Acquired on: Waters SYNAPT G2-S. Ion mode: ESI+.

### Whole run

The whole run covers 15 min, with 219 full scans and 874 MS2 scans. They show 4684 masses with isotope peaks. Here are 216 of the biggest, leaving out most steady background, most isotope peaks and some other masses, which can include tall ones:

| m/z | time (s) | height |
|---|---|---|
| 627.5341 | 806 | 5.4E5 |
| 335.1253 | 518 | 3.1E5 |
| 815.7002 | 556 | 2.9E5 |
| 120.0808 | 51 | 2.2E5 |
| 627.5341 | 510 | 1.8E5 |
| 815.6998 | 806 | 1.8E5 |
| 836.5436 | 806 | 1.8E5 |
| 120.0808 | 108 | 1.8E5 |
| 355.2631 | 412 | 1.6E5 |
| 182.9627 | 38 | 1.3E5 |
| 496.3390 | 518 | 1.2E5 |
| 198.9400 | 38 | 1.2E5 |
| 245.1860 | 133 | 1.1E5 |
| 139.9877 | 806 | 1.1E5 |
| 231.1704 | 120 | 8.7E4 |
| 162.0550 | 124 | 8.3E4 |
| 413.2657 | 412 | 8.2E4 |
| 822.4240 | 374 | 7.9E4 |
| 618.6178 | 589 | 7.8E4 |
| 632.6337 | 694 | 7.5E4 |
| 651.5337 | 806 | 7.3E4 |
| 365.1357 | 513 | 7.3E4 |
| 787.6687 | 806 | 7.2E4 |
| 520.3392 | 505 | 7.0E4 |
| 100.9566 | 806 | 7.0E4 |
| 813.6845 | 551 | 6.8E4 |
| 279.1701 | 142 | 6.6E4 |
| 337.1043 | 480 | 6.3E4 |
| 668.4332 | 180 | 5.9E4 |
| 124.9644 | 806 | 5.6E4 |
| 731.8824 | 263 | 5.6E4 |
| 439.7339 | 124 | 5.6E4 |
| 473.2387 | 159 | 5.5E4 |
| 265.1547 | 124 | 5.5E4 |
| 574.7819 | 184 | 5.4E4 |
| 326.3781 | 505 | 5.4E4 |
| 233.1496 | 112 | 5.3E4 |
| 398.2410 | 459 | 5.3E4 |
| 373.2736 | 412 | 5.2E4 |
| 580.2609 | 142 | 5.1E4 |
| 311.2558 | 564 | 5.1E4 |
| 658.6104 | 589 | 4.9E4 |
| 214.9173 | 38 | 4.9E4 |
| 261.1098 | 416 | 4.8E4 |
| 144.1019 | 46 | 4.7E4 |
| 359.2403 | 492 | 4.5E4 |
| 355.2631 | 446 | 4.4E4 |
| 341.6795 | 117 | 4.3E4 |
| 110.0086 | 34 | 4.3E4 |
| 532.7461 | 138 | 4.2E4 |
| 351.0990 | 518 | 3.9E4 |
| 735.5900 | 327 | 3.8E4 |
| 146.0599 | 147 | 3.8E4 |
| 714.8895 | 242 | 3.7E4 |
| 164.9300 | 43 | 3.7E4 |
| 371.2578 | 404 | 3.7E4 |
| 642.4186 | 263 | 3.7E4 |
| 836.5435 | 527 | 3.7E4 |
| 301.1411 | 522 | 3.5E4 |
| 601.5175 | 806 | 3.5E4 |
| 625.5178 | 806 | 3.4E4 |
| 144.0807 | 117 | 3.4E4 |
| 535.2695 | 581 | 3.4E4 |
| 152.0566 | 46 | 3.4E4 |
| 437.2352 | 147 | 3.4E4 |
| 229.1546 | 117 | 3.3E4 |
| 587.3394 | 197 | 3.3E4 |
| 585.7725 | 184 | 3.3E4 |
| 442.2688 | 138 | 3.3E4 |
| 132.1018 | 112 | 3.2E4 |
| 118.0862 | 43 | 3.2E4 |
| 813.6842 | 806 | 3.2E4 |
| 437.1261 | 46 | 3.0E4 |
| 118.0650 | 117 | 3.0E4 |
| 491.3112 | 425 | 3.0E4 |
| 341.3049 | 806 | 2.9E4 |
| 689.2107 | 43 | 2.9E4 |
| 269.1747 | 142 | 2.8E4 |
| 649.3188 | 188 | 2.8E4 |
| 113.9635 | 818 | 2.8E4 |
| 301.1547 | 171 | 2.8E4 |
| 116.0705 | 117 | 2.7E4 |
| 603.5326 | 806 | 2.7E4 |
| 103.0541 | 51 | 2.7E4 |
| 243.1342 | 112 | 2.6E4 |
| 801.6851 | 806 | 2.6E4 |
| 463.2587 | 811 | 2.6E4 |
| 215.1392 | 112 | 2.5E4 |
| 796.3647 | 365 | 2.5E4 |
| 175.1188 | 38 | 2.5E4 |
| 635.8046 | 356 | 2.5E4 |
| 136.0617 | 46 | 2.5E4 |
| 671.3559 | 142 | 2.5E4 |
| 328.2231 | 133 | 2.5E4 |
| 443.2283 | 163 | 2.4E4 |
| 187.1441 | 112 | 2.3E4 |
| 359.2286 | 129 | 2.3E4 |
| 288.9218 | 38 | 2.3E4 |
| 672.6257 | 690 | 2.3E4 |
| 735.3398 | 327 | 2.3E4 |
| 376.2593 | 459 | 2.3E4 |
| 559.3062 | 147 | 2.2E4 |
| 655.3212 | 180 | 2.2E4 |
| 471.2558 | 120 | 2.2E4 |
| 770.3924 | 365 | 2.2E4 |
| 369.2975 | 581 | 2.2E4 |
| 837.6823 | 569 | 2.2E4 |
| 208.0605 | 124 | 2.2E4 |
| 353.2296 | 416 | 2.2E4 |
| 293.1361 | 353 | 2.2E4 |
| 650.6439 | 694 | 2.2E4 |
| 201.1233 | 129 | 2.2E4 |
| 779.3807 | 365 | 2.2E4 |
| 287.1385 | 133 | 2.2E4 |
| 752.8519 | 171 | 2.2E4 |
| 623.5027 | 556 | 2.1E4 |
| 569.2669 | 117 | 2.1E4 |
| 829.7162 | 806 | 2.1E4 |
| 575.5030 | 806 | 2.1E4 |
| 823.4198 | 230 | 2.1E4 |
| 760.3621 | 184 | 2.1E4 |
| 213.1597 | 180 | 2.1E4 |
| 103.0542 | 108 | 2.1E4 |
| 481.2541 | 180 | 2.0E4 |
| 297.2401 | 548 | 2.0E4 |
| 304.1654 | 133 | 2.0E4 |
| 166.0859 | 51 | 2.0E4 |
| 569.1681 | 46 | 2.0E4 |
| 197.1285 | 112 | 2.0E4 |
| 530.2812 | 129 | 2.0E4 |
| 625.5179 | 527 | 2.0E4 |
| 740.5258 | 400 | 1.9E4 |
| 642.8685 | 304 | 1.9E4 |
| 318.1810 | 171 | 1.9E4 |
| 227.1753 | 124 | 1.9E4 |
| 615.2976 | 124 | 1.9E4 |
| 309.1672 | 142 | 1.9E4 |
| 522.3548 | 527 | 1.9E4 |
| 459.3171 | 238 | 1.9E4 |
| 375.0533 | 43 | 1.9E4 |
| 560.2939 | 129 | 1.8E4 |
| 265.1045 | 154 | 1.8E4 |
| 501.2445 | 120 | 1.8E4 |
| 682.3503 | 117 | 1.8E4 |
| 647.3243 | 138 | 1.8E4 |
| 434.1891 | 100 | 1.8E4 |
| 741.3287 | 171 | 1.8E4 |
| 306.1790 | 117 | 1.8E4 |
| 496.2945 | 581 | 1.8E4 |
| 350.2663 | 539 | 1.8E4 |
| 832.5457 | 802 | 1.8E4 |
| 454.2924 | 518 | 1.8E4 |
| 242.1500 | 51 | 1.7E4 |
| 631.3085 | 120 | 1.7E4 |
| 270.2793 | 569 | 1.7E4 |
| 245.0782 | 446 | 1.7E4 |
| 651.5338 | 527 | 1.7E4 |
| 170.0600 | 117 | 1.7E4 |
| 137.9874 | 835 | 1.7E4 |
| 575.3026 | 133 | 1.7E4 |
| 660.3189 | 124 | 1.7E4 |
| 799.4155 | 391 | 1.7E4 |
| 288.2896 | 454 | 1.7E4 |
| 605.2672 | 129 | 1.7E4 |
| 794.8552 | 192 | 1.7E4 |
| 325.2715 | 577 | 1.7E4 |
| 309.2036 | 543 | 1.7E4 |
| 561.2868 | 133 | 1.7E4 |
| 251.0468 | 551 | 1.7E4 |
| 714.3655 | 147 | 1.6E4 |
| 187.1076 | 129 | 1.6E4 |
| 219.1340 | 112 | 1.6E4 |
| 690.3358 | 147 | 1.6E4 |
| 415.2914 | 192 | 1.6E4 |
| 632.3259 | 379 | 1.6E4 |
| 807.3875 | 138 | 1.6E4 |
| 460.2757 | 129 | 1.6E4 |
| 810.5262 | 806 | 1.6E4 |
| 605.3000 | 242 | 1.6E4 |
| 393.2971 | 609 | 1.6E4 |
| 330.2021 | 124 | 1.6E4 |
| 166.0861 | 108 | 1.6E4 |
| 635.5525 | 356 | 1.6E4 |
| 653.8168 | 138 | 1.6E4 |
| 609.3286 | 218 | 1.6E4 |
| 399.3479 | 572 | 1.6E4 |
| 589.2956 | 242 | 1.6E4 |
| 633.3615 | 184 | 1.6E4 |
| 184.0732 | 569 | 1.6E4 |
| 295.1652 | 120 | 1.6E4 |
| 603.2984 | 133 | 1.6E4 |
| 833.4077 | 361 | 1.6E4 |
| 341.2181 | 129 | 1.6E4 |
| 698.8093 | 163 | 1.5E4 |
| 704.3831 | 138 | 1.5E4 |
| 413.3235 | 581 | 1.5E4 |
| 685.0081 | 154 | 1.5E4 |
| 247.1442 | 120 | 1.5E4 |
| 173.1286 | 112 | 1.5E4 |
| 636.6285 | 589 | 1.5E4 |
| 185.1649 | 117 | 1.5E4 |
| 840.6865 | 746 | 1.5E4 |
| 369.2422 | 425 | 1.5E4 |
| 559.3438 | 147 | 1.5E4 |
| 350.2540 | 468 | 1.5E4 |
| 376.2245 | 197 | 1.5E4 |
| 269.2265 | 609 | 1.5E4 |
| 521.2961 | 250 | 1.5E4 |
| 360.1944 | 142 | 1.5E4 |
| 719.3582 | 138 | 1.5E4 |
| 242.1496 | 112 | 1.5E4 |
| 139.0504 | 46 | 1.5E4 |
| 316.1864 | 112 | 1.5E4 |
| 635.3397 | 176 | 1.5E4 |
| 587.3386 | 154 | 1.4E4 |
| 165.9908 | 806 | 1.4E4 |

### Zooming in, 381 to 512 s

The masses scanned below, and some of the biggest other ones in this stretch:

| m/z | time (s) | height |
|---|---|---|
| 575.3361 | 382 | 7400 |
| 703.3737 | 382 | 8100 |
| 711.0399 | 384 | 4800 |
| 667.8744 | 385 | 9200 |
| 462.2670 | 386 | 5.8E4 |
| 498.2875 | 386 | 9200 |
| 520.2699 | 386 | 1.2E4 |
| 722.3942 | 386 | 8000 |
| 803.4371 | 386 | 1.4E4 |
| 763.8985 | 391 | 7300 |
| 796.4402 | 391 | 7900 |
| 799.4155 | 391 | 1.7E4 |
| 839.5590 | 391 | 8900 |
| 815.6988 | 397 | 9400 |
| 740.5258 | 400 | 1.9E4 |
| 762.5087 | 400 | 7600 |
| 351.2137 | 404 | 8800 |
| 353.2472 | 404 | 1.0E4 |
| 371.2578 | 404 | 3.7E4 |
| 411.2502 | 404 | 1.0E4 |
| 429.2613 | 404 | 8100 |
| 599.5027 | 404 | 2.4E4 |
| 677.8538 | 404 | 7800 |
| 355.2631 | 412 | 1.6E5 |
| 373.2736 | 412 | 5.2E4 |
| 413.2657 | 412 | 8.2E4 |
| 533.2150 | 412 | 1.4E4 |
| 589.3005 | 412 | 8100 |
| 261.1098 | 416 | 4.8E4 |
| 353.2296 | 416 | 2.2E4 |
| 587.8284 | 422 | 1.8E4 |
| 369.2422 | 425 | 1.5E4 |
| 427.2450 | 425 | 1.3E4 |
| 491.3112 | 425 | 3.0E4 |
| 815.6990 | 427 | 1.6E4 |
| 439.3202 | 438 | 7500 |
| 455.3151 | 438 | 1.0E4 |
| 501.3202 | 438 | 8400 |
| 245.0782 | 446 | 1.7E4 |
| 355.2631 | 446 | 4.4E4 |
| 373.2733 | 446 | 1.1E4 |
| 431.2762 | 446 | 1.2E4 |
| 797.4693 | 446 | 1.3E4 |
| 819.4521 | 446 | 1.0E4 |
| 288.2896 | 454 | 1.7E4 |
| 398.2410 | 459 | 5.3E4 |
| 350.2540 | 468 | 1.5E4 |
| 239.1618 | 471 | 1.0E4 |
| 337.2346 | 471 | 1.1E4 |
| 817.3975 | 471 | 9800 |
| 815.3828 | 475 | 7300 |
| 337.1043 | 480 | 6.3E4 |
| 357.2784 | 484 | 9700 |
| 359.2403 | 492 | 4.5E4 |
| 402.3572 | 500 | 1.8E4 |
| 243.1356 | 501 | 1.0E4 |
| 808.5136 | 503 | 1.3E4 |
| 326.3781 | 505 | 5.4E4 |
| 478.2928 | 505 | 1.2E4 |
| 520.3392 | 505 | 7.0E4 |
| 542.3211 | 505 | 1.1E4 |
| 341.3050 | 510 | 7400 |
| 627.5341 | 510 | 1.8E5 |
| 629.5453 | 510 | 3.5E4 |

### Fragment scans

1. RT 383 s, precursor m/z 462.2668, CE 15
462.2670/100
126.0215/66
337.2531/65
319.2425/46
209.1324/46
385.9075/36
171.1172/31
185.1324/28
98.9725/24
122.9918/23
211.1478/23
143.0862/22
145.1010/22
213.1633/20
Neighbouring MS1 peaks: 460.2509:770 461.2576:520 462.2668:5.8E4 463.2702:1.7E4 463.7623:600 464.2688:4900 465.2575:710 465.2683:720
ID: Ion formula probably C26H40NO4S+.
Annotated peaks:
  462.2670 = C26H40NO4S+ (precursor)
  319.2425 = C24H31+
  213.1633 = C16H21+
  211.1478 = C16H19+
  209.1324 = C16H17+
  185.1324 = C14H17+
  171.1172 = C13H15+
  145.1010 = C11H13+
  143.0862 = C11H11+
  126.0215 = C2H8NO3S+

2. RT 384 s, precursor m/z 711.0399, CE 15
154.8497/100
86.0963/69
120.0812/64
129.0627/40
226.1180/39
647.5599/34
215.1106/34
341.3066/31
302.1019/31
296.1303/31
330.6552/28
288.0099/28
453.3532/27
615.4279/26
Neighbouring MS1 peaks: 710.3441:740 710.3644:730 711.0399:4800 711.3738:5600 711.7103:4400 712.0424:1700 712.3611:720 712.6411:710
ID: No formula scored well. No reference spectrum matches. The spectrum may be mixed.

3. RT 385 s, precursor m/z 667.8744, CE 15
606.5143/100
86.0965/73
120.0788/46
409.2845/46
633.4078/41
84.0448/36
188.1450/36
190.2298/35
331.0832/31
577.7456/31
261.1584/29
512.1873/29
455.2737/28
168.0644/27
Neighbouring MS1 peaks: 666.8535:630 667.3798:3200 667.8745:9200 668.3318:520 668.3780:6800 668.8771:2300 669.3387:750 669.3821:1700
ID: No formula scored well. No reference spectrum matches. The spectrum may be mixed.

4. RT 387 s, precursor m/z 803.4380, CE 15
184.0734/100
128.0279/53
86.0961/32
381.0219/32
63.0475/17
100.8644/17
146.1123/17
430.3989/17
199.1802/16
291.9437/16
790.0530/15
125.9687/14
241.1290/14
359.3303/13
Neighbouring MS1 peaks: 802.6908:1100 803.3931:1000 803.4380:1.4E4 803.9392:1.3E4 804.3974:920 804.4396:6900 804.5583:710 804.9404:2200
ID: No formula scored well. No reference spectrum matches. The spectrum may be mixed.

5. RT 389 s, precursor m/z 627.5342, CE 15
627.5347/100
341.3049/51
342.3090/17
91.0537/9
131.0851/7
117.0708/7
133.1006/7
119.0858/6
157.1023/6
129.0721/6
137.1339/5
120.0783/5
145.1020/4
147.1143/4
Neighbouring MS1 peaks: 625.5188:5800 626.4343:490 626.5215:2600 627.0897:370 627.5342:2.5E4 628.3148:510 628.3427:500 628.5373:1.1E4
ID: No formula scored well. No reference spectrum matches.

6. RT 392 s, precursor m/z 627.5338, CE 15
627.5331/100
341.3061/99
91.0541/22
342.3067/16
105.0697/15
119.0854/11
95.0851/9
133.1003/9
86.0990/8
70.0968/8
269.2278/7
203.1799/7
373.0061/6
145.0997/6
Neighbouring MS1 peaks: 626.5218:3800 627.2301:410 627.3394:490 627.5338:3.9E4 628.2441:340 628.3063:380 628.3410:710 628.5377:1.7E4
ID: Ion formula probably C41H71O4+.
Annotated peaks:
  627.5331 = C41H71O4+ (precursor)
  341.3061 = C21H41O3+
  269.2278 = C20H29+
  203.1799 = C15H23+
  145.0997 = C11H13+
  133.1003 = C10H13+
  119.0854 = C9H11+
  105.0697 = C8H9+
  95.0851 = C7H11+
  91.0541 = C7H7+

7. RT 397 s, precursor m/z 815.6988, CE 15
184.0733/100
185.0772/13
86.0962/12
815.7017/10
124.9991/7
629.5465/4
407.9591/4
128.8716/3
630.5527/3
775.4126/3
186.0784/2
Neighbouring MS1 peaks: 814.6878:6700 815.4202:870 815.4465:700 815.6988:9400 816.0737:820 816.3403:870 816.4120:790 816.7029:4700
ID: Lipid SM 42:1;O2 (C47H95N2O6P, [M+H]+); chains and positions are not fixed.
Annotated peaks:
  815.7017 = C47H96N2O6P+ (precursor)
  184.0733 = C5H15NO4P+
  86.0962 = C5H12N+

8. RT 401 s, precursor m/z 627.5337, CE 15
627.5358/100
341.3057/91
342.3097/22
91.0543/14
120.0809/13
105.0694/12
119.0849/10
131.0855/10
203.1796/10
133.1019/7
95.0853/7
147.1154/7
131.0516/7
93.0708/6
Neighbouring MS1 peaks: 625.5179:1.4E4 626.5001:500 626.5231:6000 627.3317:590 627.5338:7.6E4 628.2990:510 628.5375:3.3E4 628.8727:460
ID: No formula scored well. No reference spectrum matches.

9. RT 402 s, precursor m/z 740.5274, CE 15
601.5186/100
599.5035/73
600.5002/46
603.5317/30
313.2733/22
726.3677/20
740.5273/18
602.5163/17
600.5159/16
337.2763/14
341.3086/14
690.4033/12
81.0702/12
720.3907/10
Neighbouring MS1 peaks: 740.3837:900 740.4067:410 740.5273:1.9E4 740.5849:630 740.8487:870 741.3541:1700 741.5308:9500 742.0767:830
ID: Probably PE 36:4, C41H74NO8P, as [M+H]+.
Annotated peaks:
  740.5273 = C41H75NO8P+ (precursor)
  602.5163 = C38H68NO4+
  601.5186 = C39H69O4+
  600.5002 = C38H66NO4+
  599.5035 = C39H67O4+
  313.2733 = C19H37O3+
  81.0702 = C6H9+

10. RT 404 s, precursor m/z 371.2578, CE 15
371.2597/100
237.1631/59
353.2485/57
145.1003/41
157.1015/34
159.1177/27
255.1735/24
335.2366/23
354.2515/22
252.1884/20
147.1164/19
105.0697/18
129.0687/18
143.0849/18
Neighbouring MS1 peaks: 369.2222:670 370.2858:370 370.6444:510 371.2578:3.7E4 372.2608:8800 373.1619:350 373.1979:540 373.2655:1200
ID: Composition C24H35O3+; not identified further.
Annotated peaks:
  371.2597 = C24H35O3+ (precursor)
  353.2485 = C24H33O2+
  335.2366 = C24H31O+
  255.1735 = C18H23O+
  237.1631 = C18H21+
  159.1177 = C12H15+
  157.1015 = C12H13+
  147.1164 = C11H15+
  145.1003 = C11H13+
  143.0849 = C11H11+
  129.0687 = C10H9+
  105.0697 = C8H9+

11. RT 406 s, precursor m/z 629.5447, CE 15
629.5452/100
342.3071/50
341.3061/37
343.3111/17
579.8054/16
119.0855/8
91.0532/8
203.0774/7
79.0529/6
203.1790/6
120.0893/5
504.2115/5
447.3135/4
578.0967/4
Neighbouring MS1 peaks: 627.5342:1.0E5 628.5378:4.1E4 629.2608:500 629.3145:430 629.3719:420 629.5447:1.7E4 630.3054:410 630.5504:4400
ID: No formula scored well. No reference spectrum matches.

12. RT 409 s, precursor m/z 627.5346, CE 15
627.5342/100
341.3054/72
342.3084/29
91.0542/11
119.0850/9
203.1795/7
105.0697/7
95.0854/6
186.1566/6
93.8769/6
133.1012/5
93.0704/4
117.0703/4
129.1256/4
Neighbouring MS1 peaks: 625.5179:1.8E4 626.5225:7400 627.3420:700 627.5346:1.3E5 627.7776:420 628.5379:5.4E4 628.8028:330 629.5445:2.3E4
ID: Ion formula probably C41H71O4+.
Annotated peaks:
  627.5342 = C41H71O4+ (precursor)
  341.3054 = C21H41O3+
  203.1795 = C15H23+
  133.1012 = C10H13+
  119.0850 = C9H11+
  117.0703 = C9H9+
  105.0697 = C8H9+
  95.0854 = C7H11+
  93.0704 = C7H9+
  91.0542 = C7H7+

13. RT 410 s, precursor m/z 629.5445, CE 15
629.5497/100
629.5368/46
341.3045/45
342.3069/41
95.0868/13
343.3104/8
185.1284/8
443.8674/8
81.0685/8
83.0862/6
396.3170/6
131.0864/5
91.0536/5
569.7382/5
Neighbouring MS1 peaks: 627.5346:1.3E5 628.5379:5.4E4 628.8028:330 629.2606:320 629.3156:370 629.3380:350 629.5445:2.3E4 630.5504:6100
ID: No formula scored well. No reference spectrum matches.

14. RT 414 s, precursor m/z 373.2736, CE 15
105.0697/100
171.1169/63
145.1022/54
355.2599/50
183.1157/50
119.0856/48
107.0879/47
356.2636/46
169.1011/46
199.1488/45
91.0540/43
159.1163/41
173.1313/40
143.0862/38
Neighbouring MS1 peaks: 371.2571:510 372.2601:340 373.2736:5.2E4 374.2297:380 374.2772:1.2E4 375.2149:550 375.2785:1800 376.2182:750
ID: Composition C24H37O3+; not identified further.
Annotated peaks:
  199.1488 = C15H19+
  183.1157 = C14H15+
  173.1313 = C13H17+
  171.1169 = C13H15+
  169.1011 = C13H13+
  159.1163 = C12H15+
  145.1022 = C11H13+
  143.0862 = C11H11+
  119.0856 = C9H11+
  105.0697 = C8H9+
  91.0540 = C7H7+
Structure candidates, most likely first:
  Apocholic acid, CC(CCC(=O)O)C1CCC2=C3CCC4CC(O)CCC4(C)C3CC(O)C21C as [M+H-H2O]+: 0.21
  cholic acid, CC(CCC(=O)O)C1CCC2C3C(O)CC4CC(O)CCC4(C)C3CC(O)C12C as [M+H-2H2O]+: 0.08
  CC(C)=CCCCCC(O)C=CC1C(O)CC2CC(=CCCCC(=O)O)CC21 as [M+H-H2O]+: 0.06
  CC(CCC=O)C1CCC2C3C(O)C=C4CC(O)CCC4(C)C3CC(O)C12C as [M+H-H2O]+: 0.04
  none of these: 0.61

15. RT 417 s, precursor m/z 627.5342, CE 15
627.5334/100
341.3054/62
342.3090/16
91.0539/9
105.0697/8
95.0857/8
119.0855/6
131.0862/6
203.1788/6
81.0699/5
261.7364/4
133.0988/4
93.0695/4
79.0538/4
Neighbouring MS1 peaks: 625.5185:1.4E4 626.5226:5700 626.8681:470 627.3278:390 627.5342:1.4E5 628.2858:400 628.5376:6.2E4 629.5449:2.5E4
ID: Ion formula probably C41H71O4+.
Annotated peaks:
  627.5334 = C41H71O4+ (precursor)
  341.3054 = C21H41O3+
  203.1788 = C15H23+
  131.0862 = C10H11+
  119.0855 = C9H11+
  105.0697 = C8H9+
  95.0857 = C7H11+
  93.0695 = C7H9+
  91.0539 = C7H7+
  81.0699 = C6H9+
  79.0538 = C6H7+

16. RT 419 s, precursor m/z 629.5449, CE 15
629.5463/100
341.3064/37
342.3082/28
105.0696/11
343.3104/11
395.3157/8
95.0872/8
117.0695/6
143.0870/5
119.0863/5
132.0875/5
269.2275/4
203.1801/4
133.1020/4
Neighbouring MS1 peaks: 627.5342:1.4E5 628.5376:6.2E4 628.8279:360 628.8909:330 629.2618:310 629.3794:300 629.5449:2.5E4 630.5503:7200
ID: No formula scored well. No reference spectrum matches.

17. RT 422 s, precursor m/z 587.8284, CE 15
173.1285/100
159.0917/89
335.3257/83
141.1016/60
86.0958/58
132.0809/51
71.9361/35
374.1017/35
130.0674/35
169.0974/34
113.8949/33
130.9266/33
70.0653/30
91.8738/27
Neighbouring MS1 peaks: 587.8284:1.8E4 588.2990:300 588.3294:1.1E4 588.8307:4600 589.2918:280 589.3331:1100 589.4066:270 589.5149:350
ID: No formula scored well. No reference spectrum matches.

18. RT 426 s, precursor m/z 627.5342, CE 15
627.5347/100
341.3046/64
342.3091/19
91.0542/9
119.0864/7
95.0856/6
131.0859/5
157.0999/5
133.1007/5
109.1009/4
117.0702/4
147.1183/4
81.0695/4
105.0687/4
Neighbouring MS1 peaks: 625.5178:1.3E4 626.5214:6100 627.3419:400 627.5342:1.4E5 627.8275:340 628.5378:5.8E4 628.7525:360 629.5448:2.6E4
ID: Ion formula probably C41H71O4+.
Annotated peaks:
  627.5347 = C41H71O4+ (precursor)
  341.3046 = C21H41O3+
  157.0999 = C12H13+
  147.1183 = C11H15+
  133.1007 = C10H13+
  131.0859 = C10H11+
  119.0864 = C9H11+
  117.0702 = C9H9+
  109.1009 = C8H13+
  105.0687 = C8H9+
  95.0856 = C7H11+
  91.0542 = C7H7+
  81.0695 = C6H9+

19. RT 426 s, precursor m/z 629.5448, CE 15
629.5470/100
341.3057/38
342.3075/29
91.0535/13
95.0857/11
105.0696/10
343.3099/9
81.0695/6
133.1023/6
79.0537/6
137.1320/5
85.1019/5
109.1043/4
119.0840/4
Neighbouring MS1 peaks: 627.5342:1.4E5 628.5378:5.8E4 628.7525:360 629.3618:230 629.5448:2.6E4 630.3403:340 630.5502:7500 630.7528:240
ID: No formula scored well. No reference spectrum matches.

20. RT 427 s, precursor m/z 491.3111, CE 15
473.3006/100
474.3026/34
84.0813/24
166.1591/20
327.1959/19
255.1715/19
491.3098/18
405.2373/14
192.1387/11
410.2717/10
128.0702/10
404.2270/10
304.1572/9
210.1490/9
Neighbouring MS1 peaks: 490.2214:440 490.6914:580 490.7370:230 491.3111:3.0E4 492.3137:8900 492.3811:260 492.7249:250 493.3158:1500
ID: Ion formula probably C27H43N2O6+.
Annotated peaks:
  491.3098 = C27H43N2O6+ (precursor)
  473.3006 = C27H41N2O5+
  410.2717 = C26H36NO3+
  405.2373 = C22H33N2O5+
  327.1959 = C21H27O3+
  304.1572 = C17H22NO4+
  255.1715 = C13H23N2O3+
  210.1490 = C12H20NO2+
  192.1387 = C12H18NO+
  166.1591 = C11H20N+
  128.0702 = C6H10NO2+
  84.0813 = C5H10N+

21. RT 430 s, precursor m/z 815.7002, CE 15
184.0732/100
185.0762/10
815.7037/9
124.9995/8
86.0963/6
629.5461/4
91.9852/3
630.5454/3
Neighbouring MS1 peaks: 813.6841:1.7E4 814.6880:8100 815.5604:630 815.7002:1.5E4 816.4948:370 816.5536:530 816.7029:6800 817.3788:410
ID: sphingomyelin; SM 42:1;O2; C47H95N2O6P; [M+H]+. Sum composition; the individual chains are not resolved.
Annotated peaks:
  815.7037 = C47H96N2O6P+ (precursor)
  184.0732 = C5H15NO4P+
  86.0963 = C5H12N+

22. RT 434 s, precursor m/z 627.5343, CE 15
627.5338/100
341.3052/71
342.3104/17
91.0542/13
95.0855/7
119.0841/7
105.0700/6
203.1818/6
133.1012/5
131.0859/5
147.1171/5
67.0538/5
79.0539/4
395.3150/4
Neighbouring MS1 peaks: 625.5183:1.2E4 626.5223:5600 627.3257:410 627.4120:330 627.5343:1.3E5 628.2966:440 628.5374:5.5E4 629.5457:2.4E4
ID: Ion formula probably C41H71O4+.
Annotated peaks:
  627.5338 = C41H71O4+ (precursor)
  395.3150 = C24H43O4+
  341.3052 = C21H41O3+
  147.1171 = C11H15+
  133.1012 = C10H13+
  131.0859 = C10H11+
  119.0841 = C9H11+
  105.0700 = C8H9+
  95.0855 = C7H11+
  91.0542 = C7H7+
  79.0539 = C6H7+
  67.0538 = C5H7+

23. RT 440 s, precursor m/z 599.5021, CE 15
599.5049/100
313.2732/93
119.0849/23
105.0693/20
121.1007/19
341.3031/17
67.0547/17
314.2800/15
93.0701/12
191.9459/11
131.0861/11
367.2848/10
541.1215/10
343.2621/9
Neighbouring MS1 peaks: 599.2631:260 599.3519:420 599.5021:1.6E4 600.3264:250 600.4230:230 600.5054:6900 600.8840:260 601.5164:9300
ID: Tentative formulas, best first: C39H67O4+ 0.56. Top candidate: [M+H]+ of C39H66O4. If C39H67O4+: peaks explained: 367.2848 C22H39O4+, 343.2621 C23H35O2+, 341.3031 C21H41O3+, 313.2732 C19H37O3+, 131.0861 C10H11+, 121.1007 C9H13+, 119.0849 C9H11+, 105.0693 C8H9+, 93.0701 C7H9+, 67.0547 C5H7+. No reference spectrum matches.

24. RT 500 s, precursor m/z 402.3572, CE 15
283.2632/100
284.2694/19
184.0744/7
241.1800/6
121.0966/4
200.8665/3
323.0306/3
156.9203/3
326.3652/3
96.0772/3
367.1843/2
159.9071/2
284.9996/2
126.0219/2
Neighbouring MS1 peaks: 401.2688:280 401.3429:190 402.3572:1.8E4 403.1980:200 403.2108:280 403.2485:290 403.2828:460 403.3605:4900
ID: Ion formula probably C23H48NO4+. The call may need more than this one scan.
Annotated peaks:
  283.2632 = C18H35O2+
Structure candidates for C23H44O4 [M+NH4]+, most likely first:
  2-(2-prop-2-enoxyethoxy)ethyl hexadecanoate, C=CCOCCOCCOC(=O)CCCCCCCCCCCCCCC: 0.10
  none of these: 0.90

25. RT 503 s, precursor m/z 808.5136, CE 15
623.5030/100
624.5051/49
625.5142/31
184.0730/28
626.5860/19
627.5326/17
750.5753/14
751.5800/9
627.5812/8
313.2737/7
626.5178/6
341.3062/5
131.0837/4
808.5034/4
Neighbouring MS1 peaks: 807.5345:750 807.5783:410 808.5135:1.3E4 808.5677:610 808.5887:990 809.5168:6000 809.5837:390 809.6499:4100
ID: C44H75NO10P+; most likely C44H74NO10P as [M+H]+. No structure assigned. Class: Glycerophospholipids.
Annotated peaks:
  808.5034 = C44H75NO10P+ (precursor)
  341.3062 = C21H41O3+
  313.2737 = C19H37O3+
  184.0730 = C5H15NO4P+

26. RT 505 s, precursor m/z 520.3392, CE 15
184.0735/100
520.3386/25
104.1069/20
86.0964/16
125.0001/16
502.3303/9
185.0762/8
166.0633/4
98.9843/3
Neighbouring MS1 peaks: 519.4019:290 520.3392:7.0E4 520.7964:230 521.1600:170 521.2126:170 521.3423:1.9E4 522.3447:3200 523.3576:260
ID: Lipid: LPC 18:2 (C26H50NO7P, [M+H]+).
Annotated peaks:
  520.3386 = C26H51NO7P+ (precursor)
  502.3303 = C26H49NO6P+
  184.0735 = C5H15NO4P+
  166.0633 = C5H13NO3P+
  125.0001 = C2H6O4P+
  104.1069 = C5H14NO+
  86.0964 = C5H12N+

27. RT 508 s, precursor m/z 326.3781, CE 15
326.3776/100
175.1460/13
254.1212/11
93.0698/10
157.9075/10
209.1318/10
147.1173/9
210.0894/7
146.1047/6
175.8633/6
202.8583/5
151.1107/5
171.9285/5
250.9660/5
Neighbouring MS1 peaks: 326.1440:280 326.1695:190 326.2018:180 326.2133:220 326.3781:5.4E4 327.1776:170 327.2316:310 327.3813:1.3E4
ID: Ion formula probably C22H48N+. This scan alone may not settle the call.

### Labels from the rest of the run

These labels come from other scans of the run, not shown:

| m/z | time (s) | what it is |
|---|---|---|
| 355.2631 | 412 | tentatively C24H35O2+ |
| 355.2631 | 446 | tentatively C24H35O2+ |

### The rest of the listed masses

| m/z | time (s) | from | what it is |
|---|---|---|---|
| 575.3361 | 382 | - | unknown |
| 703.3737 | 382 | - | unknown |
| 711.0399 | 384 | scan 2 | unknown |
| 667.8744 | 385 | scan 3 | unknown |
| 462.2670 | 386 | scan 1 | tentatively C26H40NO4S+ |
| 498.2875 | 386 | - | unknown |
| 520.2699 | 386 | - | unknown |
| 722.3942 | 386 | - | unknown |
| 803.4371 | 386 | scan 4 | unknown |
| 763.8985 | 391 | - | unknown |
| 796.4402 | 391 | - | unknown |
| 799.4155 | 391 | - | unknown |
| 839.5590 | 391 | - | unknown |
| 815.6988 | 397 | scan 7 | SM 42:1;O2, C47H95N2O6P [M+H]+ |
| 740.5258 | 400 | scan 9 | likely PE 36:4, C41H74NO8P [M+H]+ |
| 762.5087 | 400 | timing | probably [M+Na]+ of the molecule that gives 740.5258 (likely PE 36:4) |
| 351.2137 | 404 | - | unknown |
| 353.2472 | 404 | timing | probably an in-source fragment of the molecule that gives 371.2578 (C24H35O3+) |
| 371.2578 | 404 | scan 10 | C24H35O3+ |
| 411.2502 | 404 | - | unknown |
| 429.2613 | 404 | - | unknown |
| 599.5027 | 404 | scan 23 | unknown |
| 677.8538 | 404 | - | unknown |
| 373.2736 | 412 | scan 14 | C24H37O3+ |
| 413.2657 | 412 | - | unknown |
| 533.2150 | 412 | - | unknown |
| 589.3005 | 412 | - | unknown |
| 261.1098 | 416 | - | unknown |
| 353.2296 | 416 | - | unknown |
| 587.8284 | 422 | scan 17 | unknown |
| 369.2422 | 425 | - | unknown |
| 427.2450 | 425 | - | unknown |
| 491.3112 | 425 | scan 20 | tentatively C27H43N2O6+ |
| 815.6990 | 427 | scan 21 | SM 42:1;O2, C47H95N2O6P [M+H]+ |
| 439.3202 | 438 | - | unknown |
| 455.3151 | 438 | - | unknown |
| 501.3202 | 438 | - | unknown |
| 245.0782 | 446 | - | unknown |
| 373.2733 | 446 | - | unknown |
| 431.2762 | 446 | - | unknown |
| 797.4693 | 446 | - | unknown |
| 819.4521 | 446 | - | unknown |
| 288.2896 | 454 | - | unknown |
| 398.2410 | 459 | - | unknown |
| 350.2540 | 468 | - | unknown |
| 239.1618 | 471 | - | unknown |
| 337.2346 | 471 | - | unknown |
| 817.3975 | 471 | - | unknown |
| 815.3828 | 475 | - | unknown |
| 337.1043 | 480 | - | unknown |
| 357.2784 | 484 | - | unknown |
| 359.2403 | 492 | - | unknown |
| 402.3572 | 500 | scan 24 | tentatively C23H48NO4+ |
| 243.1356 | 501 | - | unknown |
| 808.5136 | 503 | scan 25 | probably C44H74NO10P [M+H]+ |
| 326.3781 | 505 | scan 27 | tentatively C22H48N+ |
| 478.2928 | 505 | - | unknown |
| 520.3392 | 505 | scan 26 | LPC 18:2, C26H50NO7P [M+H]+ |
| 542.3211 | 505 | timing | probably [M+Na]+ of the molecule that gives 520.3392 (LPC 18:2) |
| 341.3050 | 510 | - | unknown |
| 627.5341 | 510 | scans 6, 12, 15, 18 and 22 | tentatively C41H71O4+ |
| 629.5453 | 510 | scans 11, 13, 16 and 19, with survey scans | probably an isotope peak of 627.5341 |

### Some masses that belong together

- At 400 s, 2 masses probably come from one molecule, likely PE 36:4 (C41H74NO8P): 740.5258 [M+H]+ and 762.5087 [M+Na]+.
- At 505 s, 2 masses probably come from one molecule, LPC 18:2 (C26H50NO7P): 520.3392 [M+H]+ and 542.3211 [M+Na]+.